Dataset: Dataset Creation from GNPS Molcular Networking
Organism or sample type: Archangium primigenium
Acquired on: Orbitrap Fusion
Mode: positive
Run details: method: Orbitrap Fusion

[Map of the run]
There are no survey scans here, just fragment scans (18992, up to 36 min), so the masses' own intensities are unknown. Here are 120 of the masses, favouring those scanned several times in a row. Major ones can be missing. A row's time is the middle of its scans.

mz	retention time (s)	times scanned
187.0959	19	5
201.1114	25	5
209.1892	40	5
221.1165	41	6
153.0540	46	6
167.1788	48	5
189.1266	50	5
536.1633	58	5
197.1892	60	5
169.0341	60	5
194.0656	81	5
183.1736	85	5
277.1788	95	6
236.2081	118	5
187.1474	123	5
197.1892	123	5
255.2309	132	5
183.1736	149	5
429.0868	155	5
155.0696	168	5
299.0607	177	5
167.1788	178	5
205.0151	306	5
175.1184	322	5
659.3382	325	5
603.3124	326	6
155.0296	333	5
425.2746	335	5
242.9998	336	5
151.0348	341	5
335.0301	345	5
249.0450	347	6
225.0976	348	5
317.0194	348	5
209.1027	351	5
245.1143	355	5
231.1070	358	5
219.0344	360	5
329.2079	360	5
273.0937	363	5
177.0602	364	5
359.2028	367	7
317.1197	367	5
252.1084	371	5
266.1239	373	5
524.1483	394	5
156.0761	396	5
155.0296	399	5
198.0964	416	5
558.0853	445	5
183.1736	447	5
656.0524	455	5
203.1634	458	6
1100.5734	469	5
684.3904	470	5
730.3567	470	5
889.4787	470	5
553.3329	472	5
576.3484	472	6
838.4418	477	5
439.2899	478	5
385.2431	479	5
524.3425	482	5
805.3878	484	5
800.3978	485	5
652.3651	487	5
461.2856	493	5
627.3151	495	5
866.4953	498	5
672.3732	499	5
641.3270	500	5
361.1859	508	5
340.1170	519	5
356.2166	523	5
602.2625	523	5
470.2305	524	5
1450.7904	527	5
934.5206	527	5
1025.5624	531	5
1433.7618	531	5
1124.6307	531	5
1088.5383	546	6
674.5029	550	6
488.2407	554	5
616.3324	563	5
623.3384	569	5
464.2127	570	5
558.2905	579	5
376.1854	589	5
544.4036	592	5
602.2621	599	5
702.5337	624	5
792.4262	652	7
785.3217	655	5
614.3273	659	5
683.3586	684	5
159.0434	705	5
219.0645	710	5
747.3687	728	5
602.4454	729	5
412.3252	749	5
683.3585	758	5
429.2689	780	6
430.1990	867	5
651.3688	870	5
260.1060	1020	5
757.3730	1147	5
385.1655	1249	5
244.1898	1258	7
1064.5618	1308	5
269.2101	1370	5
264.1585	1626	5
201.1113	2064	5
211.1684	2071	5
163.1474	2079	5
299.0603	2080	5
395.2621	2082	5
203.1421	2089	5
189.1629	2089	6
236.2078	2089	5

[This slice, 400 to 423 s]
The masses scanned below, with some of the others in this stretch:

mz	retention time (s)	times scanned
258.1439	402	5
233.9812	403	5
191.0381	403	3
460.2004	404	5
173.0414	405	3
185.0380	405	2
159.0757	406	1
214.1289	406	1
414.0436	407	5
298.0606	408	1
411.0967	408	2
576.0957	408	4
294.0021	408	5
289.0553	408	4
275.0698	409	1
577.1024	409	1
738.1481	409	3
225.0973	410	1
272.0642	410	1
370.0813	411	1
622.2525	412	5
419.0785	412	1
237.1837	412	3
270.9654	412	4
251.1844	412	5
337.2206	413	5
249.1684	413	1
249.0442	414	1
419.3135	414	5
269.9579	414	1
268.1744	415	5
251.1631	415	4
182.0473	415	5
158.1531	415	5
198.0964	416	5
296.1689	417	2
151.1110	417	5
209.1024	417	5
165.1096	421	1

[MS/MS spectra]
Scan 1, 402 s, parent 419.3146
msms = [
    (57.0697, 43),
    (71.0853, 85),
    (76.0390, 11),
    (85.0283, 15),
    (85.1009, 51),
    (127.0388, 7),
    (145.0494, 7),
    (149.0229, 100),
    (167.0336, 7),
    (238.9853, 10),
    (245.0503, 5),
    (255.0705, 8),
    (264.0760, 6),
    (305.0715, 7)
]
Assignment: Low-mass fragments fit 145.0494 C6H9O4+, 127.0388 C6H7O3+, 85.1009 C6H13+, 85.0283 C4H5O2+, 76.0390 C2H6NO2+, 71.0853 C5H11+, 57.0697 C4H9+.

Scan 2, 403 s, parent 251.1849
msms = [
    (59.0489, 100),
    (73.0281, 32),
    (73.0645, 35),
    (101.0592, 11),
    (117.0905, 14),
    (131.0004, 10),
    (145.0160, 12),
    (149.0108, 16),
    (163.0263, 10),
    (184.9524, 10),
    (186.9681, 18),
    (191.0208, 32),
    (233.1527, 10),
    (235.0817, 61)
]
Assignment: Best ion formula, uncertain: C12H27O5+. This scan alone may not settle the call. Estimated probability 0.71.
Peaks: 59.0489: C3H7O+; 73.0281: C3H5O2+; 73.0645: C4H9O+; 101.0592: C5H9O2+; 117.0905: C6H13O2+
Ranked candidates for C12H26O5 [M+H]+: Tetrapropylene glycol, CC(O)COC(C)COC(C)COC(C)CO (13%); CC(O)COC(C)COCC(C)OCC(C)O (3%); 3,6,9,12,15-Pentaoxaheptadecane, CCOCCOCCOCCOCCOCC (3%); not listed (81%)

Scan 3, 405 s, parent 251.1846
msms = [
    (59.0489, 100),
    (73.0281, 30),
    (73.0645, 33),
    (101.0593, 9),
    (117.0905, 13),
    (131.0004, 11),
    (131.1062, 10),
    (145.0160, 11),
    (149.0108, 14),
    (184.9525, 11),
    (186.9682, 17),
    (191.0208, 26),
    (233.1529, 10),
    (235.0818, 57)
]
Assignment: C12H27O5+; most likely C12H26O5 as [M+H]+. No structure assigned. Estimated probability 0.73.
Peaks: 59.0489: C3H7O+; 73.0281: C3H5O2+; 73.0645: C4H9O+; 101.0593: C5H9O2+; 117.0905: C6H13O2+; 131.1062: C7H15O2+
Ranked candidates for C12H26O5 [M+H]+: Tetrapropylene glycol, CC(O)COC(C)COC(C)COC(C)CO (20%); CC(O)COC(C)COCC(C)OCC(C)O (4%); 3,6,9,12,15-Pentaoxaheptadecane, CCOCCOCCOCCOCCOCC (4%); not listed (72%)

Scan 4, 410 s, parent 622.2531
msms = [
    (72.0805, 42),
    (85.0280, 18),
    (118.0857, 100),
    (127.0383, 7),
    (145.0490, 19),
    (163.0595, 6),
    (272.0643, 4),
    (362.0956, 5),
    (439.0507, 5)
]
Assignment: Low-mass fragments fit 163.0595 C6H11O5+, 145.0490 C6H9O4+, 127.0383 C6H7O3+, 118.0857 C5H12NO2+, 85.0280 C4H5O2+, 72.0805 C4H10N+.

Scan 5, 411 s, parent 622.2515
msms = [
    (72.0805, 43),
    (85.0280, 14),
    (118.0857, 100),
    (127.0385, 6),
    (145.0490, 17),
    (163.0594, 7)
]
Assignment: Low-mass fragments fit 163.0594 C6H11O5+, 145.0490 C6H9O4+, 127.0385 C6H7O3+, 118.0857 C5H12NO2+, 85.0280 C4H5O2+, 72.0805 C4H10N+.

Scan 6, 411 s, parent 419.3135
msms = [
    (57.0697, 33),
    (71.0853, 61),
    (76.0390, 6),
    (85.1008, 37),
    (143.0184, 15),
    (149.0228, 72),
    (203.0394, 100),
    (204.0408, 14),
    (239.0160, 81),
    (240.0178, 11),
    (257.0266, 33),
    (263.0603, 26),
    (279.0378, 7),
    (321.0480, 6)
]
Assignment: C26H43O4+; most likely C26H42O4 as [M+H]+. No structure assigned. Much of the strong signal is not assigned to this ion.

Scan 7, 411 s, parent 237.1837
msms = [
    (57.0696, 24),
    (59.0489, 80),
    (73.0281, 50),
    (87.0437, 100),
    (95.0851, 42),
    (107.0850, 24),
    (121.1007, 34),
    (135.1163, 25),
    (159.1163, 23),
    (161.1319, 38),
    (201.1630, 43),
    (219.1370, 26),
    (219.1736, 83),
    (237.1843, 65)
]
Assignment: C15H25O2+; most likely C15H24O2 as [M+H]+. No structure assigned. Estimated probability 0.98.
Peaks: 57.0696: C4H9+; 59.0489: C3H7O+; 73.0281: C3H5O2+; 87.0437: C4H7O2+; 95.0851: C7H11+; 107.0850: C8H11+; 121.1007: C9H13+; 135.1163: C10H15+; 159.1163: C12H15+; 161.1319: C12H17+; 201.1630: C15H21+; 219.1736: C15H23O+; 237.1843: C15H25O2+ precursor

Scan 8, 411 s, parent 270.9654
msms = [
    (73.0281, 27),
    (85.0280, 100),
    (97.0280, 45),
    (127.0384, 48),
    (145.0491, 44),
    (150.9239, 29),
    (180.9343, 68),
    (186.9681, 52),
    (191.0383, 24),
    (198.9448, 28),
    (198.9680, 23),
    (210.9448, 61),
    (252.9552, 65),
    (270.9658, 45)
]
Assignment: Neutral losses: H2O to 252.9552, C2H4O2 to 210.9448.

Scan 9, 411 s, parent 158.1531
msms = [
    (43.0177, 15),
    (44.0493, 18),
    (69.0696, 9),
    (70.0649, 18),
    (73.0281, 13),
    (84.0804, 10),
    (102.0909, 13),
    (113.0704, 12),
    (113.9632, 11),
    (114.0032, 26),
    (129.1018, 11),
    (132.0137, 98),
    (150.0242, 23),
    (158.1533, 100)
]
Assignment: Best ion formula, uncertain: C9H20NO+. This scan alone may not settle the call. Much of the strong signal is not assigned to this ion.

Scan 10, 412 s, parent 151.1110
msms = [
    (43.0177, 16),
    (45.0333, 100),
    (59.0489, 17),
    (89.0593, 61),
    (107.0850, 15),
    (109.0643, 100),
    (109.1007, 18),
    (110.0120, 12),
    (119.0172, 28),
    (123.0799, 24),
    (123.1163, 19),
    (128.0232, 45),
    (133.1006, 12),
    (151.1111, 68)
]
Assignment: The ion is C10H15O+. Estimated probability 1.00.
Peaks: 43.0177: C2H3O+; 45.0333: C2H5O+; 59.0489: C3H7O+; 107.0850: C8H11+; 109.0643: C7H9O+; 109.1007: C8H13+; 123.0799: C8H11O+; 123.1163: C9H15+; 133.1006: C10H13+; 151.1111: C10H15O+ precursor

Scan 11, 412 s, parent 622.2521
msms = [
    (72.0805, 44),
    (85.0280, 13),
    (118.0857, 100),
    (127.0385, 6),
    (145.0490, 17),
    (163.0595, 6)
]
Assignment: Low-mass fragments fit 163.0595 C6H11O5+, 145.0490 C6H9O4+, 127.0385 C6H7O3+, 118.0857 C5H12NO2+, 85.0280 C4H5O2+, 72.0805 C4H10N+. Ranked ion formulas (unconfirmed): C36H36N3O7+ 0.29.

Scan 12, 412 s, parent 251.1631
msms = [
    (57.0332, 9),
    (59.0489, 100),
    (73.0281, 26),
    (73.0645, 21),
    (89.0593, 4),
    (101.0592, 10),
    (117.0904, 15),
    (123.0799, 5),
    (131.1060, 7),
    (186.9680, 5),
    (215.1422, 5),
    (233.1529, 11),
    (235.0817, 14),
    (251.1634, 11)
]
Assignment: The ion is C15H23O3+. Estimated probability 1.00.
Peaks: 57.0332: C3H5O+; 59.0489: C3H7O+; 73.0281: C3H5O2+; 73.0645: C4H9O+; 101.0592: C5H9O2+; 117.0904: C6H13O2+; 123.0799: C8H11O+; 131.1060: C7H15O2+; 215.1422: C15H19O+; 233.1529: C15H21O2+; 251.1634: C15H23O3+ precursor

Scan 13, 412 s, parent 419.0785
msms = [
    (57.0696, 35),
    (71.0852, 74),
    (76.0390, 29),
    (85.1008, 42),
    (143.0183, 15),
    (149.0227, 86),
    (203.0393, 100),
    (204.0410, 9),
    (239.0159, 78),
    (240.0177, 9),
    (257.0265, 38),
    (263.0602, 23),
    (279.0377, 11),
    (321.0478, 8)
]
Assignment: Neutral losses: C6H10O5 to 257.0265, C6H12O6 to 239.0159. Low-mass fragments fit 85.1008 C6H13+, 76.0390 C2H6NO2+, 71.0852 C5H11+, 57.0696 C4H9+.

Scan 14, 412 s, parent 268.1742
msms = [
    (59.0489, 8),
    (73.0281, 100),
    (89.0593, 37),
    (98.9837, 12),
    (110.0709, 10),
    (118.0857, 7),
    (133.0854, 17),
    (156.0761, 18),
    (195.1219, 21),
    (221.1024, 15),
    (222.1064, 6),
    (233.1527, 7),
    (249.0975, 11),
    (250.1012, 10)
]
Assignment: C11H26NO6+; most likely C11H22O6 as [M+NH4]+. No structure assigned. Estimated probability 0.94.
Peaks: 59.0489: C3H7O+; 73.0281: C3H5O2+; 89.0593: C4H9O2+; 133.0854: C6H13O3+; 195.1219: C8H19O5+

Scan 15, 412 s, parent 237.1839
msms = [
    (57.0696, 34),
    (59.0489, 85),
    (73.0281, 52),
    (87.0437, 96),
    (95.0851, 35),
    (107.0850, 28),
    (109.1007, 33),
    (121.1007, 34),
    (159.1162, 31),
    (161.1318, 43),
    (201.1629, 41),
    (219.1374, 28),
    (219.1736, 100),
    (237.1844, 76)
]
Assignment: C15H25O2+; most likely C15H24O2 as [M+H]+. No structure assigned. Estimated probability 0.97.
Peaks: 57.0696: C4H9+; 59.0489: C3H7O+; 73.0281: C3H5O2+; 87.0437: C4H7O2+; 95.0851: C7H11+; 107.0850: C8H11+; 109.1007: C8H13+; 121.1007: C9H13+; 159.1162: C12H15+; 161.1318: C12H17+; 201.1629: C15H21+; 219.1736: C15H23O+; 237.1844: C15H25O2+ precursor

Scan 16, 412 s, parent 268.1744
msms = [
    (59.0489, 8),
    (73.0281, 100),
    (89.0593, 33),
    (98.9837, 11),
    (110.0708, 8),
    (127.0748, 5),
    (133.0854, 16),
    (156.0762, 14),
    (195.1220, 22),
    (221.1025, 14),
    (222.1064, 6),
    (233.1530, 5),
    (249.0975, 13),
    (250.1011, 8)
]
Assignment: C11H26NO6+; most likely C11H22O6 as [M+NH4]+. No structure assigned. Estimated probability 0.95.
Peaks: 59.0489: C3H7O+; 73.0281: C3H5O2+; 89.0593: C4H9O2+; 127.0748: C7H11O2+; 133.0854: C6H13O3+; 195.1220: C8H19O5+

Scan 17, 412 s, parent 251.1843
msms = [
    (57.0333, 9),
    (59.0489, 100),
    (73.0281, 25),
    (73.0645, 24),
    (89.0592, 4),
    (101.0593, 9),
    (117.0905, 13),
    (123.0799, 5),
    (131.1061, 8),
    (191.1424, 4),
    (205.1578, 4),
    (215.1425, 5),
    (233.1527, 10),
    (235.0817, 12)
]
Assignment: C12H27O5+; most likely C12H26O5 as [M+H]+. No structure assigned. Estimated probability 0.99. Likely class: Organooxygen compounds.
Peaks: 57.0333: C3H5O+; 59.0489: C3H7O+; 73.0281: C3H5O2+; 73.0645: C4H9O+; 89.0592: C4H9O2+; 101.0593: C5H9O2+; 117.0905: C6H13O2+; 123.0799: C8H11O+; 131.1061: C7H15O2+

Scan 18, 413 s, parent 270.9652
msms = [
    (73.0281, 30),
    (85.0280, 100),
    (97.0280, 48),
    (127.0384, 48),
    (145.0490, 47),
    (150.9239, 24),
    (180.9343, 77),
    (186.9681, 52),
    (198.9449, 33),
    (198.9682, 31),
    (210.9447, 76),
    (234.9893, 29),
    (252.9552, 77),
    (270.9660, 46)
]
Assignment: Neutral losses: H2O to 252.9552, HCl to 234.9893, C2H4O2 to 210.9447.

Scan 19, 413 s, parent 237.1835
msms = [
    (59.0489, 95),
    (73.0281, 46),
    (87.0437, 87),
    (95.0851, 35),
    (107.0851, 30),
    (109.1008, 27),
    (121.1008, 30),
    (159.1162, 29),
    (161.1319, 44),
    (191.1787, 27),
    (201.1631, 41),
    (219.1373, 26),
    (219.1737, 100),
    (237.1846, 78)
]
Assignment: C15H25O2+; most likely C15H24O2 as [M+H]+. No structure assigned. Estimated probability 0.98.
Peaks: 59.0489: C3H7O+; 73.0281: C3H5O2+; 87.0437: C4H7O2+; 95.0851: C7H11+; 107.0851: C8H11+; 109.1008: C8H13+; 121.1008: C9H13+; 159.1162: C12H15+; 161.1319: C12H17+; 191.1787: C14H23+; 201.1631: C15H21+; 219.1737: C15H23O+; 237.1846: C15H25O2+ precursor

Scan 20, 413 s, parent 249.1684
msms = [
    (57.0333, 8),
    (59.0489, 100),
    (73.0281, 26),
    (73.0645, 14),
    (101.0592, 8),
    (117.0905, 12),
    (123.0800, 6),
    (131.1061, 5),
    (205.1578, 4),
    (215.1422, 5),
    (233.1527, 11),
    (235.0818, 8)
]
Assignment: The ion is C12H25O5+. Estimated probability 0.97.
Peaks: 57.0333: C3H5O+; 59.0489: C3H7O+; 73.0281: C3H5O2+; 73.0645: C4H9O+; 101.0592: C5H9O2+; 117.0905: C6H13O2+; 123.0800: C8H11O+; 131.1061: C7H15O2+

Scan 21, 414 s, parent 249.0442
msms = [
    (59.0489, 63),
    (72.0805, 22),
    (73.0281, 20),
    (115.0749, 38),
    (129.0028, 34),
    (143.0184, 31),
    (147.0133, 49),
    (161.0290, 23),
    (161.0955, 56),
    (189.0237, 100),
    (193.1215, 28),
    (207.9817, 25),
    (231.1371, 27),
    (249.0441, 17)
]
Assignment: Neutral losses: C2H4O2 to 189.0237. Low-mass fragments fit 115.0749 C6H11O2+, 73.0281 C3H5O2+, 59.0489 C3H7O+.

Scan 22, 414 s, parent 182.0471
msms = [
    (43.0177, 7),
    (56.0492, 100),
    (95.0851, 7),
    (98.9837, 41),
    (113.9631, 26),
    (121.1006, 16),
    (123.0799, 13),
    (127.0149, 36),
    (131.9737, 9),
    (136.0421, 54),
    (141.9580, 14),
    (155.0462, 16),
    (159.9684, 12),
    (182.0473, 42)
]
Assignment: Tentatively methionine sulfone, CS(=O)(=O)CCC(N)C(=O)O or a related isomer (C5H11NO4S, [M+H]+).

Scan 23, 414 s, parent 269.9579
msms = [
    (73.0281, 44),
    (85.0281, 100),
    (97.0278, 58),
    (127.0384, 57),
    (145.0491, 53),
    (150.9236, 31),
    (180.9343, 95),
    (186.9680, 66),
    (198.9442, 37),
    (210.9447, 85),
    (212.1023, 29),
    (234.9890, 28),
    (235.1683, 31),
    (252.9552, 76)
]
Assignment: Unassigned.

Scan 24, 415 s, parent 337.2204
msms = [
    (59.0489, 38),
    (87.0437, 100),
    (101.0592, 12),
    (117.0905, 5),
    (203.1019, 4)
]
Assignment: C16H33O7+; most likely C16H32O7 as [M+H]+. No structure assigned. Estimated probability 0.88.
Peaks: 59.0489: C3H7O+; 87.0437: C4H7O2+; 101.0592: C5H9O2+; 117.0905: C6H13O2+

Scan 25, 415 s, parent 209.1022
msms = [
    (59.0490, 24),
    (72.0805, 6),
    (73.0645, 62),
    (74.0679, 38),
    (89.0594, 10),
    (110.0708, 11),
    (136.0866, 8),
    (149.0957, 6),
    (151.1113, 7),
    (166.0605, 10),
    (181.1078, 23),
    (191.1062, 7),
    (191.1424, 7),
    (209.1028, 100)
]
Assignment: Best ion formula, uncertain: C9H13N4O2+. Estimated probability 0.83.
Peaks: 59.0490: C3H7O+; 72.0805: C4H10N+; 73.0645: C4H9O+; 110.0708: C5H8N3+; 136.0866: C7H10N3+; 166.0605: C7H8N3O2+; 181.1078: C8H13N4O+; 209.1028: C9H13N4O2+ precursor

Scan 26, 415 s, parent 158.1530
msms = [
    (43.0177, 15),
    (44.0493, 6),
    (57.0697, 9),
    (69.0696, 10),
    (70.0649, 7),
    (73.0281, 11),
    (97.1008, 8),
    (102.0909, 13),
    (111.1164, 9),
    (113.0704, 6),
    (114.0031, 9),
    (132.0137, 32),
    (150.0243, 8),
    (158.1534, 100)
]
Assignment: C9H20NO+; most likely C9H19NO as [M+H]+. No structure assigned. Estimated probability 0.84.
Peaks: 43.0177: C2H3O+; 44.0493: C2H6N+; 57.0697: C4H9+; 69.0696: C5H9+; 70.0649: C4H8N+; 97.1008: C7H13+; 102.0909: C5H12NO+; 111.1164: C8H15+; 158.1534: C9H20NO+ precursor

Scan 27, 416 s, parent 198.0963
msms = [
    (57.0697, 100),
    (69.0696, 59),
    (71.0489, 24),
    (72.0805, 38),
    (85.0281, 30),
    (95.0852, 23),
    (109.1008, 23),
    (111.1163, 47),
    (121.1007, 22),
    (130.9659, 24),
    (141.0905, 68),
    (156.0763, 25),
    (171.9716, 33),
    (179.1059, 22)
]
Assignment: Best ion formula, uncertain: C6H16NO6+.

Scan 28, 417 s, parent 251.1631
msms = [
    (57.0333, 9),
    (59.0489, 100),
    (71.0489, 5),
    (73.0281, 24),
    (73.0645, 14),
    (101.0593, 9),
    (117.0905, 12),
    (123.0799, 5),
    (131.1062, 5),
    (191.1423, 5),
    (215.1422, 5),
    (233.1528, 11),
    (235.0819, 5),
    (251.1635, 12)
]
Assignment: The ion is C15H23O3+. Estimated probability 1.00.
Peaks: 57.0333: C3H5O+; 59.0489: C3H7O+; 71.0489: C4H7O+; 73.0281: C3H5O2+; 73.0645: C4H9O+; 101.0593: C5H9O2+; 117.0905: C6H13O2+; 123.0799: C8H11O+; 131.1062: C7H15O2+; 191.1423: C13H19O+; 215.1422: C15H19O+; 233.1528: C15H21O2+; 251.1635: C15H23O3+ precursor

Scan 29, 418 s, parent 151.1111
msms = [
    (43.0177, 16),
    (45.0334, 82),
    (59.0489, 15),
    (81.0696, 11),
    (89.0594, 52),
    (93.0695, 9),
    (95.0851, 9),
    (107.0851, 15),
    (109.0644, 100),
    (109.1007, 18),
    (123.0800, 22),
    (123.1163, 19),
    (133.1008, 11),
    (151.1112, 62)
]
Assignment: The ion is C10H15O+. Estimated probability 1.00.
Peaks: 43.0177: C2H3O+; 45.0334: C2H5O+; 59.0489: C3H7O+; 81.0696: C6H9+; 93.0695: C7H9+; 95.0851: C7H11+; 107.0851: C8H11+; 109.0644: C7H9O+; 109.1007: C8H13+; 123.0800: C8H11O+; 123.1163: C9H15+; 133.1008: C10H13+; 151.1112: C10H15O+ precursor

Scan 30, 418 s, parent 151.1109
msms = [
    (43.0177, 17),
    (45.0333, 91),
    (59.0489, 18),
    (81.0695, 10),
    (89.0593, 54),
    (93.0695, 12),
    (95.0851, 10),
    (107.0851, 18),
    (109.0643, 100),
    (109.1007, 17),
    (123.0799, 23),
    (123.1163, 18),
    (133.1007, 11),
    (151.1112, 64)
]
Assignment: The ion is C10H15O+. Estimated probability 1.00.
Peaks: 43.0177: C2H3O+; 45.0333: C2H5O+; 59.0489: C3H7O+; 81.0695: C6H9+; 93.0695: C7H9+; 95.0851: C7H11+; 107.0851: C8H11+; 109.0643: C7H9O+; 109.1007: C8H13+; 123.0799: C8H11O+; 123.1163: C9H15+; 133.1007: C10H13+; 151.1112: C10H15O+ precursor

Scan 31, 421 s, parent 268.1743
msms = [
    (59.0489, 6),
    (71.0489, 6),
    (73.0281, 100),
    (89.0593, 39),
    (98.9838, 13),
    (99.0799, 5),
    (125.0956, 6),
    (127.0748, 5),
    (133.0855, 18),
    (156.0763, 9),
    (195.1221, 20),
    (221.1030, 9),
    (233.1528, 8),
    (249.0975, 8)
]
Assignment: C11H26NO6+; most likely C11H22O6 as [M+NH4]+. No structure assigned. Estimated probability 0.95.
Peaks: 59.0489: C3H7O+; 71.0489: C4H7O+; 73.0281: C3H5O2+; 89.0593: C4H9O2+; 99.0799: C6H11O+; 125.0956: C8H13O+; 127.0748: C7H11O2+; 133.0855: C6H13O3+; 195.1221: C8H19O5+

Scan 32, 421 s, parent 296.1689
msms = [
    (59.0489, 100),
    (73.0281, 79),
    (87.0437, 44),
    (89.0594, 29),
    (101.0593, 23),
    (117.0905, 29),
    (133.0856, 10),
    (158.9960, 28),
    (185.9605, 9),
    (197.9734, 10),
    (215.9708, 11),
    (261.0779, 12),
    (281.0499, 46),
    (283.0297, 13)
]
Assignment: C12H26NO7+; most likely C12H22O7 as [M+NH4]+. No structure assigned. Estimated probability 0.90.
Peaks: 59.0489: C3H7O+; 73.0281: C3H5O2+; 87.0437: C4H7O2+; 89.0594: C4H9O2+; 101.0593: C5H9O2+; 117.0905: C6H13O2+; 133.0856: C6H13O3+

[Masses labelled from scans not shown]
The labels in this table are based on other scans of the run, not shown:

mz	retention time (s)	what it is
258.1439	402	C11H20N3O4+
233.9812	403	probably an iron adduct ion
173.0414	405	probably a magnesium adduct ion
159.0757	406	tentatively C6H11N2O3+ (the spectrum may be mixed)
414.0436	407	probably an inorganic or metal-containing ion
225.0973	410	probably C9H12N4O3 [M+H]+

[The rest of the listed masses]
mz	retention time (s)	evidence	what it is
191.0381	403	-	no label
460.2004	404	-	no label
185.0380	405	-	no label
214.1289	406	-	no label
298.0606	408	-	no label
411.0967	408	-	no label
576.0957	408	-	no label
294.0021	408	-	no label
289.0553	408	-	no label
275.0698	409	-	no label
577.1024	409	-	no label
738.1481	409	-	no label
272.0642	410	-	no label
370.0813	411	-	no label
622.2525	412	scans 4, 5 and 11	no label
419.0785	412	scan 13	no label
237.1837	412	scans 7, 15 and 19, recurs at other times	probably C15H24O2 [M+H]+ (perhaps background, or a peak's tail)
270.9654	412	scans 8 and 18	no label
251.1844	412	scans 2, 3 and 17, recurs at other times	probably C12H26O5 [M+H]+ (perhaps background, or a peak's tail)
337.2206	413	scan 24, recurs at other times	probably C16H32O7 [M+H]+ (perhaps background, or a peak's tail)
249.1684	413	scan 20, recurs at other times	C12H25O5+ (perhaps background, or a peak's tail)
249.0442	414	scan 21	no label
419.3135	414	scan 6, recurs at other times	probably C26H42O4 [M+H]+ (the spectrum may be mixed) (perhaps background, or a peak's tail)
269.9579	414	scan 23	no label
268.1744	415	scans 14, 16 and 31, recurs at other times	probably C11H22O6 [M+NH4]+ (perhaps background, or a peak's tail)
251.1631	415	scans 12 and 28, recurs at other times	C15H23O3+ (perhaps background, or a peak's tail)
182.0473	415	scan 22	tentatively methionine sulfone or an isomer, C5H11NO4S [M+H]+
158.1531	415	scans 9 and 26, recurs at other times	probably C9H19NO [M+H]+ (perhaps background, or a peak's tail)
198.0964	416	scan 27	tentatively C6H16NO6+
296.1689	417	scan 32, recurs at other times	probably C12H22O7 [M+NH4]+ (perhaps background, or a peak's tail)
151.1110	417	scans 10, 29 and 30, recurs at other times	C10H15O+ (perhaps background, or a peak's tail)
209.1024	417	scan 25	tentatively C9H13N4O2+
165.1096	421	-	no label